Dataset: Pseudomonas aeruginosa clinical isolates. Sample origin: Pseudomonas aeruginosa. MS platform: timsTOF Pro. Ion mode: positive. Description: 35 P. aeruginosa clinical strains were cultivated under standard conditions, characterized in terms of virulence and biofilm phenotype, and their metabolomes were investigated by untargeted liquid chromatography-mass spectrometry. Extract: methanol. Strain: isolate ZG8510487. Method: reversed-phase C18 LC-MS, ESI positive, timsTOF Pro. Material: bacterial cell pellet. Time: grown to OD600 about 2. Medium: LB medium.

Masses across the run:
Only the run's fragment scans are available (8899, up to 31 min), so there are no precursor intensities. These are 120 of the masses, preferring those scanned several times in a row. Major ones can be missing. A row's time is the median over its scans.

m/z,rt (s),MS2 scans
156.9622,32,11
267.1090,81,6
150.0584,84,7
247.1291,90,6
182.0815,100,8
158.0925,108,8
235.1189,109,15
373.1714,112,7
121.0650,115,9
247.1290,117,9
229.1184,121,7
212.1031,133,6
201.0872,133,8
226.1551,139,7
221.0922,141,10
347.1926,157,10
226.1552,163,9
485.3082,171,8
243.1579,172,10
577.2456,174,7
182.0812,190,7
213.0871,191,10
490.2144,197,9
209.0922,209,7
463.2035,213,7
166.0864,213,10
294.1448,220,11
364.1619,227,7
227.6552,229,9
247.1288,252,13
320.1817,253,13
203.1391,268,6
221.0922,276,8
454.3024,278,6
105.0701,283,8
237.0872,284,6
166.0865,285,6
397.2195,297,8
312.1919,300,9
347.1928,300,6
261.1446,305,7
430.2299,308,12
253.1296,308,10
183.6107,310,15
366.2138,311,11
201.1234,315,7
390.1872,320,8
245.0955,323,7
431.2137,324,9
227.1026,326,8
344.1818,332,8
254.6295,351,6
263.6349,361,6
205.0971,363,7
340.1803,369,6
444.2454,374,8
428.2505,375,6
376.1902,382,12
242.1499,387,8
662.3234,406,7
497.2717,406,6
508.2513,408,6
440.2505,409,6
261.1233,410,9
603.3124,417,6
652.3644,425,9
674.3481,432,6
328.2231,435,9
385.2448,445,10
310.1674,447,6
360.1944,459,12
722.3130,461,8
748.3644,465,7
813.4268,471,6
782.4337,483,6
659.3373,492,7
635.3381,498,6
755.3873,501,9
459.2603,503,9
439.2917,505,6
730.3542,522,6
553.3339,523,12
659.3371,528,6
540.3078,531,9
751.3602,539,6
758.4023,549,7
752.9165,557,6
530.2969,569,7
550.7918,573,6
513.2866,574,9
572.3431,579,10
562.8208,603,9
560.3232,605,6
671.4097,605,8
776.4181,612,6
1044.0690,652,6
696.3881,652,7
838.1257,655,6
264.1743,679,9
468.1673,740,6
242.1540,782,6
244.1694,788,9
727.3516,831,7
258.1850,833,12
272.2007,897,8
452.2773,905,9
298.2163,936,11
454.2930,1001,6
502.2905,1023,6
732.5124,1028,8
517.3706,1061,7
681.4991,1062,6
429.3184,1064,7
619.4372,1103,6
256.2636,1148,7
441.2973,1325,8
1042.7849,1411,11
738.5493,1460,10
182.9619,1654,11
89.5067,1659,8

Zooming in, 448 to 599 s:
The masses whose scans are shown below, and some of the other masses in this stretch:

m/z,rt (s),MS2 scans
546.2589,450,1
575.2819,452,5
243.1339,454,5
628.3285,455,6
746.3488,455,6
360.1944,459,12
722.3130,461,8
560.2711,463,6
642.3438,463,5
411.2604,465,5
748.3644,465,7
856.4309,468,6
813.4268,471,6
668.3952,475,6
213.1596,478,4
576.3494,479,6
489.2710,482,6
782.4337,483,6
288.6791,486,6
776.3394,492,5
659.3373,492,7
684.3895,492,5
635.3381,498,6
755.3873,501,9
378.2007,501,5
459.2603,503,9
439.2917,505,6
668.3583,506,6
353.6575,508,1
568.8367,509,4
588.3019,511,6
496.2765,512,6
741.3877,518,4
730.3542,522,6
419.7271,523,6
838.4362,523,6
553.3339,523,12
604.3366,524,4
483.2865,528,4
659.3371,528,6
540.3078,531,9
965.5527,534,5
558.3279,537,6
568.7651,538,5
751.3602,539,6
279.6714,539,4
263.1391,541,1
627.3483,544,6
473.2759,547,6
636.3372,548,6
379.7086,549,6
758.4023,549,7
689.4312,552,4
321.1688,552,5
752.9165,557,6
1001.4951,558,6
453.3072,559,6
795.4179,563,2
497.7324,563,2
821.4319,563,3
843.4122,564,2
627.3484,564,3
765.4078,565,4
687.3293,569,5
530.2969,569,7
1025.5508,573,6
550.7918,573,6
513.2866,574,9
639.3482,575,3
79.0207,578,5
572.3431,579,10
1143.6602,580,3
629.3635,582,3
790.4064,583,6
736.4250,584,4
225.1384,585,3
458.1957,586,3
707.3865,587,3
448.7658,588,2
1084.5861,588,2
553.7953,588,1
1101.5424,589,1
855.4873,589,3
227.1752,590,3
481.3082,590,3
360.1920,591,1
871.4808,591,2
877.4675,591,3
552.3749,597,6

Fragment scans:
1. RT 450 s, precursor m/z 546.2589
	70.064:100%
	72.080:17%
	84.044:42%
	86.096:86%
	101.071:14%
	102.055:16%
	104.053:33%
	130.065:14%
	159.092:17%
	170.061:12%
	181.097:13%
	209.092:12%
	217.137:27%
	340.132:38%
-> Likely formula C23H39N5O8S ([M+H]+, ion C23H40N5O8S+).
Annotated peaks: m/z 340.132 C15H22N3O4S+ | m/z 217.137 C10H21N2OS+ | m/z 209.092 C10H13N2O3+ | m/z 181.097 C9H13N2O2+ | m/z 170.061 C11H8NO+ | m/z 159.092 C10H11N2+ | m/z 130.065 C9H8N+ | m/z 104.053 C4H10NS+ | m/z 102.055 C4H8NO2+ | m/z 101.071 C4H9N2O+ | m/z 86.096 C5H12N+ | m/z 84.044 C4H6NO+ | m/z 72.080 C4H10N+ | m/z 70.064 C4H8N+

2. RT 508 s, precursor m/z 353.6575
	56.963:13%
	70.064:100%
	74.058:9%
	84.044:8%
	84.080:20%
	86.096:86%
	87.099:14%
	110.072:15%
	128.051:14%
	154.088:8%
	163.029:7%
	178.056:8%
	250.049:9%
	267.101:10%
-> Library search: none. No confident formula. Fragments with one fitting formula: 84.044 C4H6NO+.

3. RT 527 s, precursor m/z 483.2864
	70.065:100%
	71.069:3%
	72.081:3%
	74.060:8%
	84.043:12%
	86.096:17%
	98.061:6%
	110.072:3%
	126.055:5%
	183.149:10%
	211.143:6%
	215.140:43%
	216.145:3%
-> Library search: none. No confident formula. Fragments with one fitting formula: 98.061 C5H8NO+, 86.096 C5H12N+, 74.060 C3H8NO+, 70.065 C4H8N+. Commonly read as 86.096 (leucine or isoleucine immonium), 70.065 (proline immonium), though other structures fit.

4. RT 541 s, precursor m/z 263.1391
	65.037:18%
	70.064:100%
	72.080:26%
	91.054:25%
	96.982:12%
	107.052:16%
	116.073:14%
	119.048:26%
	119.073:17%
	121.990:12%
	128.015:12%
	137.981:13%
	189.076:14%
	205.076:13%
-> Best ion formula, uncertain: C14H19N2O3+. May be an in-source fragment.

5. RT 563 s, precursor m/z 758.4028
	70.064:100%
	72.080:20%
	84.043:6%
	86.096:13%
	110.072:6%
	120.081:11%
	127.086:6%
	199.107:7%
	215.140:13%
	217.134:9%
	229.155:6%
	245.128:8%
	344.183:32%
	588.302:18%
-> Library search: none. No confident formula. Fragments with one fitting formula: 120.081 C8H10N+, 72.080 C4H10N+, 70.064 C4H8N+. Commonly read as 70.064 (proline immonium), though other structures fit.

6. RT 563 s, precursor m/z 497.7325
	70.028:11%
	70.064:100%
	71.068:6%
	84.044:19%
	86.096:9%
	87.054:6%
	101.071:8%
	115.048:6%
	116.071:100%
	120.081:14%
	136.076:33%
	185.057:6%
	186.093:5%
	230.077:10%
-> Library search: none. No confident formula. Fragments with one fitting formula: 136.076 C8H10NO+, 120.081 C8H10N+, 116.071 C5H10NO2+, 101.071 C4H9N2O+, 86.096 C5H12N+, 84.044 C4H6NO+, 70.028 C3H4NO+. Commonly read as 136.076 (tyrosine immonium), 84.044 (glutamate or glutamine fragment), though other structures fit.

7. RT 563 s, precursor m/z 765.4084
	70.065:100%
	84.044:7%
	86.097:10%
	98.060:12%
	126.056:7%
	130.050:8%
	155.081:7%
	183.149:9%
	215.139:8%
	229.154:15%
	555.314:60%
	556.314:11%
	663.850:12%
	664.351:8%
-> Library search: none. No confident formula. Fragments with one fitting formula: 130.050 C5H8NO3+, 98.060 C5H8NO+, 86.097 C5H12N+, 70.065 C4H8N+. Commonly read as 70.065 (proline immonium), though other structures fit.

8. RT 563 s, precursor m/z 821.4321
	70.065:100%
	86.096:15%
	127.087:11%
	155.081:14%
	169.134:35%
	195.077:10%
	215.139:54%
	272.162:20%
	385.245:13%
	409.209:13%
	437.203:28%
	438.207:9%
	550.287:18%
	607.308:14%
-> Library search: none. No confident formula. Fragments with one fitting formula: 169.134 C9H17N2O+, 127.087 C6H11N2O+, 86.096 C5H12N+, 70.065 C4H8N+. Commonly read as 86.096 (leucine or isoleucine immonium), 70.065 (proline immonium), though other structures fit.

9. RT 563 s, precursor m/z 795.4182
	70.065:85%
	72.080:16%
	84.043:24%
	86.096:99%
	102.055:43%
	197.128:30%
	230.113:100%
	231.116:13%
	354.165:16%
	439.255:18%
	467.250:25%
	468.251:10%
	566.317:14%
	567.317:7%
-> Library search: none. No confident formula. Fragments with one fitting formula: 102.055 C4H8NO2+, 86.096 C5H12N+, 72.080 C4H10N+, 70.065 C4H8N+. Commonly read as 86.096 (leucine or isoleucine immonium), 70.065 (proline immonium), though other structures fit.

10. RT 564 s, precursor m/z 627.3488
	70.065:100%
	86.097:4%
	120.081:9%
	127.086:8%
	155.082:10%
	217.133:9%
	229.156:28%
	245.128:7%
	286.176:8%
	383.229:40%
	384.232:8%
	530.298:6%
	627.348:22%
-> [M+H]+ of C32H46N6O7; probably Isoleucine, L-prolyl-phenylalanyl-prolylglycyl-prolyl-, CCC(C)C(NC(=O)C1CCCN1C(=O)CNC(=O)C1CCCN1C(=O)C(Cc1ccccc1)NC(=O)C1CCCN1)C(=O)O or a near isomer. Likely class: Polypeptides.
Annotated peaks: m/z 627.348 precursor | m/z 530.298 C27H40N5O6+ loss of C5H7NO | m/z 383.229 C18H31N4O5+ | m/z 286.176 C13H24N3O4+ | m/z 245.128 C14H17N2O2+ | m/z 229.156 C11H21N2O3+ | m/z 217.133 C13H17N2O+ | m/z 155.082 C7H11N2O2+ | m/z 127.086 C6H11N2O+ | m/z 120.081 C8H10N+ | m/z 70.065 C4H8N+

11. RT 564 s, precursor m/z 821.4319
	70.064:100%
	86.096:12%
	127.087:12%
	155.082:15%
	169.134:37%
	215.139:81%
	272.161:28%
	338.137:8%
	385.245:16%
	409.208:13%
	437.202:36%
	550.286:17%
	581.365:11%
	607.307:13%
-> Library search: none. No confident formula. Fragments with one fitting formula: 169.134 C9H17N2O+, 155.082 C7H11N2O2+, 127.087 C6H11N2O+, 70.064 C4H8N+. Commonly read as 70.064 (proline immonium), though other structures fit.

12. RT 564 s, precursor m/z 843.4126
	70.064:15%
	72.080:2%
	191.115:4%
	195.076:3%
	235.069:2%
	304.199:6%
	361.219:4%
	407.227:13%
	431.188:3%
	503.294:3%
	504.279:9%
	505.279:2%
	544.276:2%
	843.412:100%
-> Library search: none. No confident formula. Fragments with one fitting formula: 72.080 C4H10N+.

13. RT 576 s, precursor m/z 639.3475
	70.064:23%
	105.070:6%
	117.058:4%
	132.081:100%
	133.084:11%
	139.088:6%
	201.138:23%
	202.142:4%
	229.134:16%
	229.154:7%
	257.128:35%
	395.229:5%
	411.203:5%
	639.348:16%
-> Likely formula C33H46N6O7 ([M+H]+, ion C33H47N6O7+).
Annotated peaks: m/z 639.348 precursor | m/z 411.203 C22H27N4O4+ | m/z 395.229 C19H31N4O5+ | m/z 257.128 C15H17N2O2+ | m/z 229.154 C11H21N2O3+ | m/z 229.134 C14H17N2O+ | m/z 201.138 C13H17N2+ | m/z 132.081 C9H10N+ | m/z 105.070 C8H9+ | m/z 70.064 C4H8N+

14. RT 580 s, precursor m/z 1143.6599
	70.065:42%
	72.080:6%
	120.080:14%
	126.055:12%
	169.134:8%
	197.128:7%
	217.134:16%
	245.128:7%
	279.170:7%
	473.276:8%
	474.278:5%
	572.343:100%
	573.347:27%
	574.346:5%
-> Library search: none. No confident formula. Fragments with one fitting formula: 169.134 C9H17N2O+, 126.055 C6H8NO2+, 120.080 C8H10N+, 72.080 C4H10N+, 70.065 C4H8N+. Commonly read as 70.065 (proline immonium), though other structures fit.

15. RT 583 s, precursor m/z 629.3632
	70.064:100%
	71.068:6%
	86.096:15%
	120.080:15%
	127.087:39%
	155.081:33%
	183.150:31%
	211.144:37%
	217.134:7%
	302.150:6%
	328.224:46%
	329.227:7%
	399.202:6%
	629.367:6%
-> Likely formula C32H48N6O7 ([M+H]+, ion C32H49N6O7+). Likely class: Polypeptides.
Annotated peaks: m/z 629.367 precursor | m/z 399.202 C21H27N4O4+ | m/z 328.224 C16H30N3O4+ | m/z 302.150 C16H20N3O3+ | m/z 217.134 C13H17N2O+ | m/z 211.144 C11H19N2O2+ | m/z 183.150 C10H19N2O+ | m/z 155.081 C7H11N2O2+ | m/z 127.087 C6H11N2O+ | m/z 120.080 C8H10N+ | m/z 86.096 C5H12N+ | m/z 70.064 C4H8N+
Structure candidates for C32H48N6O7 [M+H]+, most likely first: CCC(C)C(NC(=O)C1CCCN1C(=O)C(Cc1ccccc1)NC(=O)C1CCCN1C(=O)CN)C(=O)NC(C(=O)O)C(C)C 44% | CC(C)CC(NC(=O)C1CCCN1C(=O)C(Cc1ccccc1)NC(=O)C1CCCN1C(=O)CN)C(=O)NC(C(=O)O)C(C)C (in silico) 7% | not listed 49%

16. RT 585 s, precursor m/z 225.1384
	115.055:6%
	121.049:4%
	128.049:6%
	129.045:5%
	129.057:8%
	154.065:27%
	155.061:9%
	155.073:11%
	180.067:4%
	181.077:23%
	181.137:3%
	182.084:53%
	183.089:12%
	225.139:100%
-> Likely formula C15H16N2 ([M+H]+, ion C15H17N2+).
Annotated peaks: m/z 225.139 precursor | m/z 182.084 C12H10N2+• | m/z 155.073 C11H9N+• | m/z 155.061 C10H7N2+ loss of C5H10 | m/z 154.065 C11H8N+ loss of C4H9N | m/z 129.057 C9H7N+• | m/z 129.045 C8H5N2+ loss of C7H12 | m/z 128.049 C9H6N+ loss of C6H11N | m/z 115.055 C9H7+

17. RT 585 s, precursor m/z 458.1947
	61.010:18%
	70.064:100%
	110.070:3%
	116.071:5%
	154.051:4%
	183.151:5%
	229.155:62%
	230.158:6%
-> Ion formula C20H32N3O7S+; adduct and structure open. Likely class: Carboxylic acids and derivatives.
Annotated peaks: m/z 229.155 C11H21N2O3+ | m/z 154.051 C7H8NO3+ | m/z 116.071 C5H10NO2+ | m/z 70.064 C4H8N+ | m/z 61.010 C2H5S+

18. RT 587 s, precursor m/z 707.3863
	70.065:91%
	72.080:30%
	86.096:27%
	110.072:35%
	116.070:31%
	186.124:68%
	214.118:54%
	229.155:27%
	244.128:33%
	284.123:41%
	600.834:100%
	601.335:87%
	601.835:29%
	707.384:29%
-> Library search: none. No confident formula. Fragments with one fitting formula: 116.070 C5H10NO2+, 86.096 C5H12N+, 70.065 C4H8N+. Commonly read as 86.096 (leucine or isoleucine immonium), 70.065 (proline immonium), though other structures fit.

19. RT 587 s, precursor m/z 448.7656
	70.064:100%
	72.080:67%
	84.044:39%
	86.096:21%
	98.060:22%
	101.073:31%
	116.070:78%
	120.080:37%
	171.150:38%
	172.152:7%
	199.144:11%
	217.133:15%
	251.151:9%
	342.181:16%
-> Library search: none. No confident formula. Fragments with one fitting formula: 171.150 C9H19N2O+, 120.080 C8H10N+, 116.070 C5H10NO2+, 98.060 C5H8NO+, 86.096 C5H12N+, 84.044 C4H6NO+, 72.080 C4H10N+. Commonly read as 120.080 (phenylalanine immonium), 86.096 (leucine or isoleucine immonium), 84.044 (glutamate or glutamine fragment), though other structures fit.

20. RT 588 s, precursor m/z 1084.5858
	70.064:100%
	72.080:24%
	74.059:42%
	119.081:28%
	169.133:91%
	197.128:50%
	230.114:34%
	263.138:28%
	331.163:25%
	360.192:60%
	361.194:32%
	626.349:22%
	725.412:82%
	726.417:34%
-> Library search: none. No confident formula.

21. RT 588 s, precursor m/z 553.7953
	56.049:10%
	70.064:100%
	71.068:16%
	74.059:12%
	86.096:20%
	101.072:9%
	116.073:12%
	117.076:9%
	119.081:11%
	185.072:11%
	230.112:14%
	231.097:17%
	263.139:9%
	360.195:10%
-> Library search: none. No confident formula. Fragments with one fitting formula: 119.081 C4H11N2O2+, 86.096 C5H12N+, 56.049 C3H6N+. Commonly read as 86.096 (leucine or isoleucine immonium), though other structures fit.

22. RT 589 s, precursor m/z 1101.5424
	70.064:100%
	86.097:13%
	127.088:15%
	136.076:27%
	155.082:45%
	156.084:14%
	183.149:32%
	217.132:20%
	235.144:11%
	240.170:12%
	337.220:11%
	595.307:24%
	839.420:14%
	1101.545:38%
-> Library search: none. No confident formula. Fragments with one fitting formula: 155.082 C7H11N2O2+, 136.076 C8H10NO+, 86.097 C5H12N+. Commonly read as 136.076 (tyrosine immonium), though other structures fit.

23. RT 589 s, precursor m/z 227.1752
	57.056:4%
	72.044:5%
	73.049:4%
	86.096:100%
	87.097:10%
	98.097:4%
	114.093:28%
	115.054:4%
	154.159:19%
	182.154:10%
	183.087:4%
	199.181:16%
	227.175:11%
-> Likely formula C12H22N2O2 ([M+H]+, ion C12H23N2O2+). Likely class: Carboxylic acids and derivatives. This scan alone may not settle the call.
Annotated peaks: m/z 227.175 precursor | m/z 199.181 C11H23N2O+ loss of CO | m/z 182.154 C11H20NO+ loss of CH3NO | m/z 154.159 C10H20N+ loss of C2H3NO2 | m/z 115.054 C9H7+ | m/z 86.096 C5H12N+ | m/z 72.044 C3H6NO+
Structure candidates for C12H22N2O2 [M+H]+, most likely first: Cyclo(L-leucyl-leucyl), CC(C)CC1NC(=O)C(CC(C)C)NC1=O 30% | Cyclo-(Leu-Ile), CCC(C)C1N=C(O)C(CC(C)C)N=C1O 9% | cyclo(L-isoleucyl-isoleucyl), CCC(C)C1NC(=O)C(C(C)CC)NC1=O 5% | not listed 56%

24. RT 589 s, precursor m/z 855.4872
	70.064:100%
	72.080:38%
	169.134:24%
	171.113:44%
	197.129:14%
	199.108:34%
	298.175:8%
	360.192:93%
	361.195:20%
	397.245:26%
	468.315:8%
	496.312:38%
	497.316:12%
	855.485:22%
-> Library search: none. No confident formula. Fragments with one fitting formula: 171.113 C8H15N2O2+, 169.134 C9H17N2O+, 72.080 C4H10N+.

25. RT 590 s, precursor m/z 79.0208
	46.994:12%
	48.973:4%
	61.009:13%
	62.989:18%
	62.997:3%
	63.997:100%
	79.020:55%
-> Best ion formula, uncertain: C2H7OS+. This spectrum alone may not be enough to confirm it.
Annotated peaks: m/z 79.020 precursor | m/z 62.989 CH3OS+ loss of CH4 | m/z 48.973 HOS+ loss of C2H6 | m/z 46.994 CH3S+ loss of CH4O
Structure candidates for C2H6OS [M+H]+, most likely first: Dimethyl sulfoxide, C[S+](C)[O-] 41% | not listed 59%

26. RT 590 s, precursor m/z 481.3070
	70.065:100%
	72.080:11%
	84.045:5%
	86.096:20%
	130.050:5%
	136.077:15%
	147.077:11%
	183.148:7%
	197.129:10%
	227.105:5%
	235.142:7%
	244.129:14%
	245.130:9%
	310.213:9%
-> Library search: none. No confident formula. Fragments with one fitting formula: 147.077 C5H11N2O3+, 86.096 C5H12N+, 84.045 C4H6NO+, 70.065 C4H8N+. Commonly read as 86.096 (leucine or isoleucine immonium), 70.065 (proline immonium), though other structures fit.

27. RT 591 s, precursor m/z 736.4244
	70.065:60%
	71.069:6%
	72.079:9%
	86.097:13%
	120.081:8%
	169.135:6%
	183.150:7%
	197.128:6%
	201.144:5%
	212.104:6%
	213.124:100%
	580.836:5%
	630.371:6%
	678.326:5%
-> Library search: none. No confident formula. Fragments with one fitting formula: 120.081 C8H10N+, 86.097 C5H12N+, 70.065 C4H8N+. Commonly read as 70.065 (proline immonium), though other structures fit.

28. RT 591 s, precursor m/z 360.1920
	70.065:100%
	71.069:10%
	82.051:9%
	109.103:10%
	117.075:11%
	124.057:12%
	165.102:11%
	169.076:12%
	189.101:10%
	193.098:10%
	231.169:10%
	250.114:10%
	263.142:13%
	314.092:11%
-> Likely formula C19H25N3O4 ([M+H]+, ion C19H26N3O4+).
Annotated peaks: m/z 263.142 C17H17N3+• | m/z 193.098 C10H13N2O2+ | m/z 169.076 C11H9N2+ | m/z 165.102 C9H13N2O+ | m/z 70.065 C4H8N+
Structure candidates for C19H25N3O4 [M+H]+, most likely first: Pro-Pro-Phe, O=C(O)C(Cc1ccccc1)NC(=O)C1CCCN1C(=O)C1CCCN1 21% | Phe-Pro-Pro, NC(Cc1ccccc1)C(=O)N1CCCC1C(=O)N1CCCC1C(=O)O 10% | Pro-Phe-Pro, O=C(NC(Cc1ccccc1)C(=O)N1CCCC1C(=O)O)C1CCCN1 8% | not listed 61%

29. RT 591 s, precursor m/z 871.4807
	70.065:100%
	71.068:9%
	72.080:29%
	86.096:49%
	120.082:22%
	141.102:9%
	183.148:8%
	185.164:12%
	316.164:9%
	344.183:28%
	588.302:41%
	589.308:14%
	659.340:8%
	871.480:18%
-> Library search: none. No confident formula. Fragments with one fitting formula: 86.096 C5H12N+, 72.080 C4H10N+, 70.065 C4H8N+. Commonly read as 86.096 (leucine or isoleucine immonium), 70.065 (proline immonium), though other structures fit.

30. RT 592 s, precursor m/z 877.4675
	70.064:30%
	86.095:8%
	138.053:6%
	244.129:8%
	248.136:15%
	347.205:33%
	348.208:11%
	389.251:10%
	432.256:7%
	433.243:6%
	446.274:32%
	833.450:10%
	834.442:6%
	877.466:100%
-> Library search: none. No confident formula.

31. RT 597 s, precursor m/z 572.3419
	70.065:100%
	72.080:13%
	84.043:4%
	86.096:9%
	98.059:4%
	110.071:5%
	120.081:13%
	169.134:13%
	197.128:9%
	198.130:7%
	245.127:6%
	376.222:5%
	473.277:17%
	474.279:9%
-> [M+H]+ of C30H45N5O6; a weak lead is CC(C)CC(NC(=O)C(Cc1ccccc1)NC(=O)C1CCCN1C(=O)C1CCCN1C(=O)C(N)C(C)C)C(=O)O or something close to it. Likely class: Polypeptides.
Annotated peaks: m/z 473.277 C25H37N4O5+ loss of C5H9NO | m/z 376.222 C20H30N3O4+ | m/z 197.128 C10H17N2O2+ | m/z 169.134 C9H17N2O+ | m/z 120.081 C8H10N+ | m/z 110.071 C5H8N3+ | m/z 72.080 C4H10N+ | m/z 70.065 C4H8N+
Structure candidates for C30H45N5O6 [M+H]+, most likely first: CC(C)CC(NC(=O)C(Cc1ccccc1)NC(=O)C1CCCN1C(=O)C1CCCN1C(=O)C(N)C(C)C)C(=O)O 23% | CCC(C)C(NC(=O)C(Cc1ccccc1)NC(=O)C1CCCN1C(=O)C1CCCN1C(=O)C(N)C(C)C)C(=O)O (in silico) 6% | not listed 71%

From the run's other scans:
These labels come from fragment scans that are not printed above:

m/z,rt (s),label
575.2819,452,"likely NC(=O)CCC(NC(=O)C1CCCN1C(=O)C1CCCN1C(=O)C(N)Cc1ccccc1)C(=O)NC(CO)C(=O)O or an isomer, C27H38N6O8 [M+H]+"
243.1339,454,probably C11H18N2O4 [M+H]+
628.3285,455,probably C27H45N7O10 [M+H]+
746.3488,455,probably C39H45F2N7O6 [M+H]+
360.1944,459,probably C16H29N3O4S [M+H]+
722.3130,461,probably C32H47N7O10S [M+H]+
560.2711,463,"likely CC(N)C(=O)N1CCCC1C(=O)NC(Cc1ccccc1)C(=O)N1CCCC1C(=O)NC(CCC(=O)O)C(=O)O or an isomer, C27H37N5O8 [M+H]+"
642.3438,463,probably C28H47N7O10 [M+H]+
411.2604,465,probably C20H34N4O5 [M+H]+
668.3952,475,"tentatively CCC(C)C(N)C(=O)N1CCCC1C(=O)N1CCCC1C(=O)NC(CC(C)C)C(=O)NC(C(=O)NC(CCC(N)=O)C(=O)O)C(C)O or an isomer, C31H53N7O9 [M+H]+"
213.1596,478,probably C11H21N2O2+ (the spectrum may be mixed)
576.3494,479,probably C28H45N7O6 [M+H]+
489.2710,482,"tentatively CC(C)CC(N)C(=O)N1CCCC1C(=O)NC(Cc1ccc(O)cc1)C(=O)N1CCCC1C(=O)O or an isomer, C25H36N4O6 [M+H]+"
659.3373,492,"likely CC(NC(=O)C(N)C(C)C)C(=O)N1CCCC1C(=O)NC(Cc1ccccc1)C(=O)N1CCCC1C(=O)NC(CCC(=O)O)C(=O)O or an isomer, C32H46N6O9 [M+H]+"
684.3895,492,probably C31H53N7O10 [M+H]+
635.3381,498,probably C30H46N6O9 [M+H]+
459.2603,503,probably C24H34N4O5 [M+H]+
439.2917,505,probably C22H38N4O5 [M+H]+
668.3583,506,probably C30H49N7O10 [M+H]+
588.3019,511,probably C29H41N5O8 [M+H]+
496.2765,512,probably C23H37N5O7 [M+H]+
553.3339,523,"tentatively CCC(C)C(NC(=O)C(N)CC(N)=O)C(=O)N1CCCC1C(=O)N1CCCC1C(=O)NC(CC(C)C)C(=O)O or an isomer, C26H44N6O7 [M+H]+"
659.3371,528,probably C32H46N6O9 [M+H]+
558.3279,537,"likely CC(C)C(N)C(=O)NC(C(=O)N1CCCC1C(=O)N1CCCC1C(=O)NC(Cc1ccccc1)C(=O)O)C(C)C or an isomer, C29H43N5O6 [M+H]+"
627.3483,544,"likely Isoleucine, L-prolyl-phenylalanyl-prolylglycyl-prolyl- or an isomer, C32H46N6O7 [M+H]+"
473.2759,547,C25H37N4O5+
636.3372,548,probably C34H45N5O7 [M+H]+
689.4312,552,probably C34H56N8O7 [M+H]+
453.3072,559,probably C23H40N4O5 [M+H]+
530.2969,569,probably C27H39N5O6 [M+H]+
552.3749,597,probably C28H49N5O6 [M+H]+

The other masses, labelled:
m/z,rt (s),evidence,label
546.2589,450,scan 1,probably C23H39N5O8S [M+H]+
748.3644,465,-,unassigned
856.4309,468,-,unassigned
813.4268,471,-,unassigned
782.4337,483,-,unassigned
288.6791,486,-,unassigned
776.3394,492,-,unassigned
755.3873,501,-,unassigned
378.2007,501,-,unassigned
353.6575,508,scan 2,unassigned
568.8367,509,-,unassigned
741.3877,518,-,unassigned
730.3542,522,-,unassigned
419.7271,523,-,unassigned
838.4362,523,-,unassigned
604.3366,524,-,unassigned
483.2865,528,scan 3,unassigned
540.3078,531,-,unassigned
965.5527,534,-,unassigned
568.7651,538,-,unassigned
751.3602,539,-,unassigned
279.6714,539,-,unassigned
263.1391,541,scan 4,tentatively C14H19N2O3+
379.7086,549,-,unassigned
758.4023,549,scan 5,unassigned
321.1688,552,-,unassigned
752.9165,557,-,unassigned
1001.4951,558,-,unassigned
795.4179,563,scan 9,unassigned
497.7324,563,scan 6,unassigned
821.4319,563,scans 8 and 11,unassigned
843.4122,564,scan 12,unassigned
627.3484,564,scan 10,"likely Isoleucine, L-prolyl-phenylalanyl-prolylglycyl-prolyl- or an isomer, C32H46N6O7 [M+H]+"
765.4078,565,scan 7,unassigned
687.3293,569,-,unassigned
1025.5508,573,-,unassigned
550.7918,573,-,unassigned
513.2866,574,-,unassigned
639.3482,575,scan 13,probably C33H46N6O7 [M+H]+
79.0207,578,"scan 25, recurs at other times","tentatively C2H7OS+ (perhaps background, or a peak's tail)"
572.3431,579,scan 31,"tentatively CC(C)CC(NC(=O)C(Cc1ccccc1)NC(=O)C1CCCN1C(=O)C1CCCN1C(=O)C(N)C(C)C)C(=O)O or an isomer, C30H45N5O6 [M+H]+"
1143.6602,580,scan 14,unassigned
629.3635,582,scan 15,probably C32H48N6O7 [M+H]+
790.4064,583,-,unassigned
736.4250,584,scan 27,unassigned
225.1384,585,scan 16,probably C15H16N2 [M+H]+
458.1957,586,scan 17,C20H32N3O7S+
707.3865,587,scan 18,unassigned
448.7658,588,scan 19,unassigned
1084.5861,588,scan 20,unassigned
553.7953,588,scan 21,unassigned
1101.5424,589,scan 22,unassigned
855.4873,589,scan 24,unassigned
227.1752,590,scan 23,probably C12H22N2O2 [M+H]+
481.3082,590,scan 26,unassigned
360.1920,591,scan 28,probably C19H25N3O4 [M+H]+
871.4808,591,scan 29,unassigned
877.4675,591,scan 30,unassigned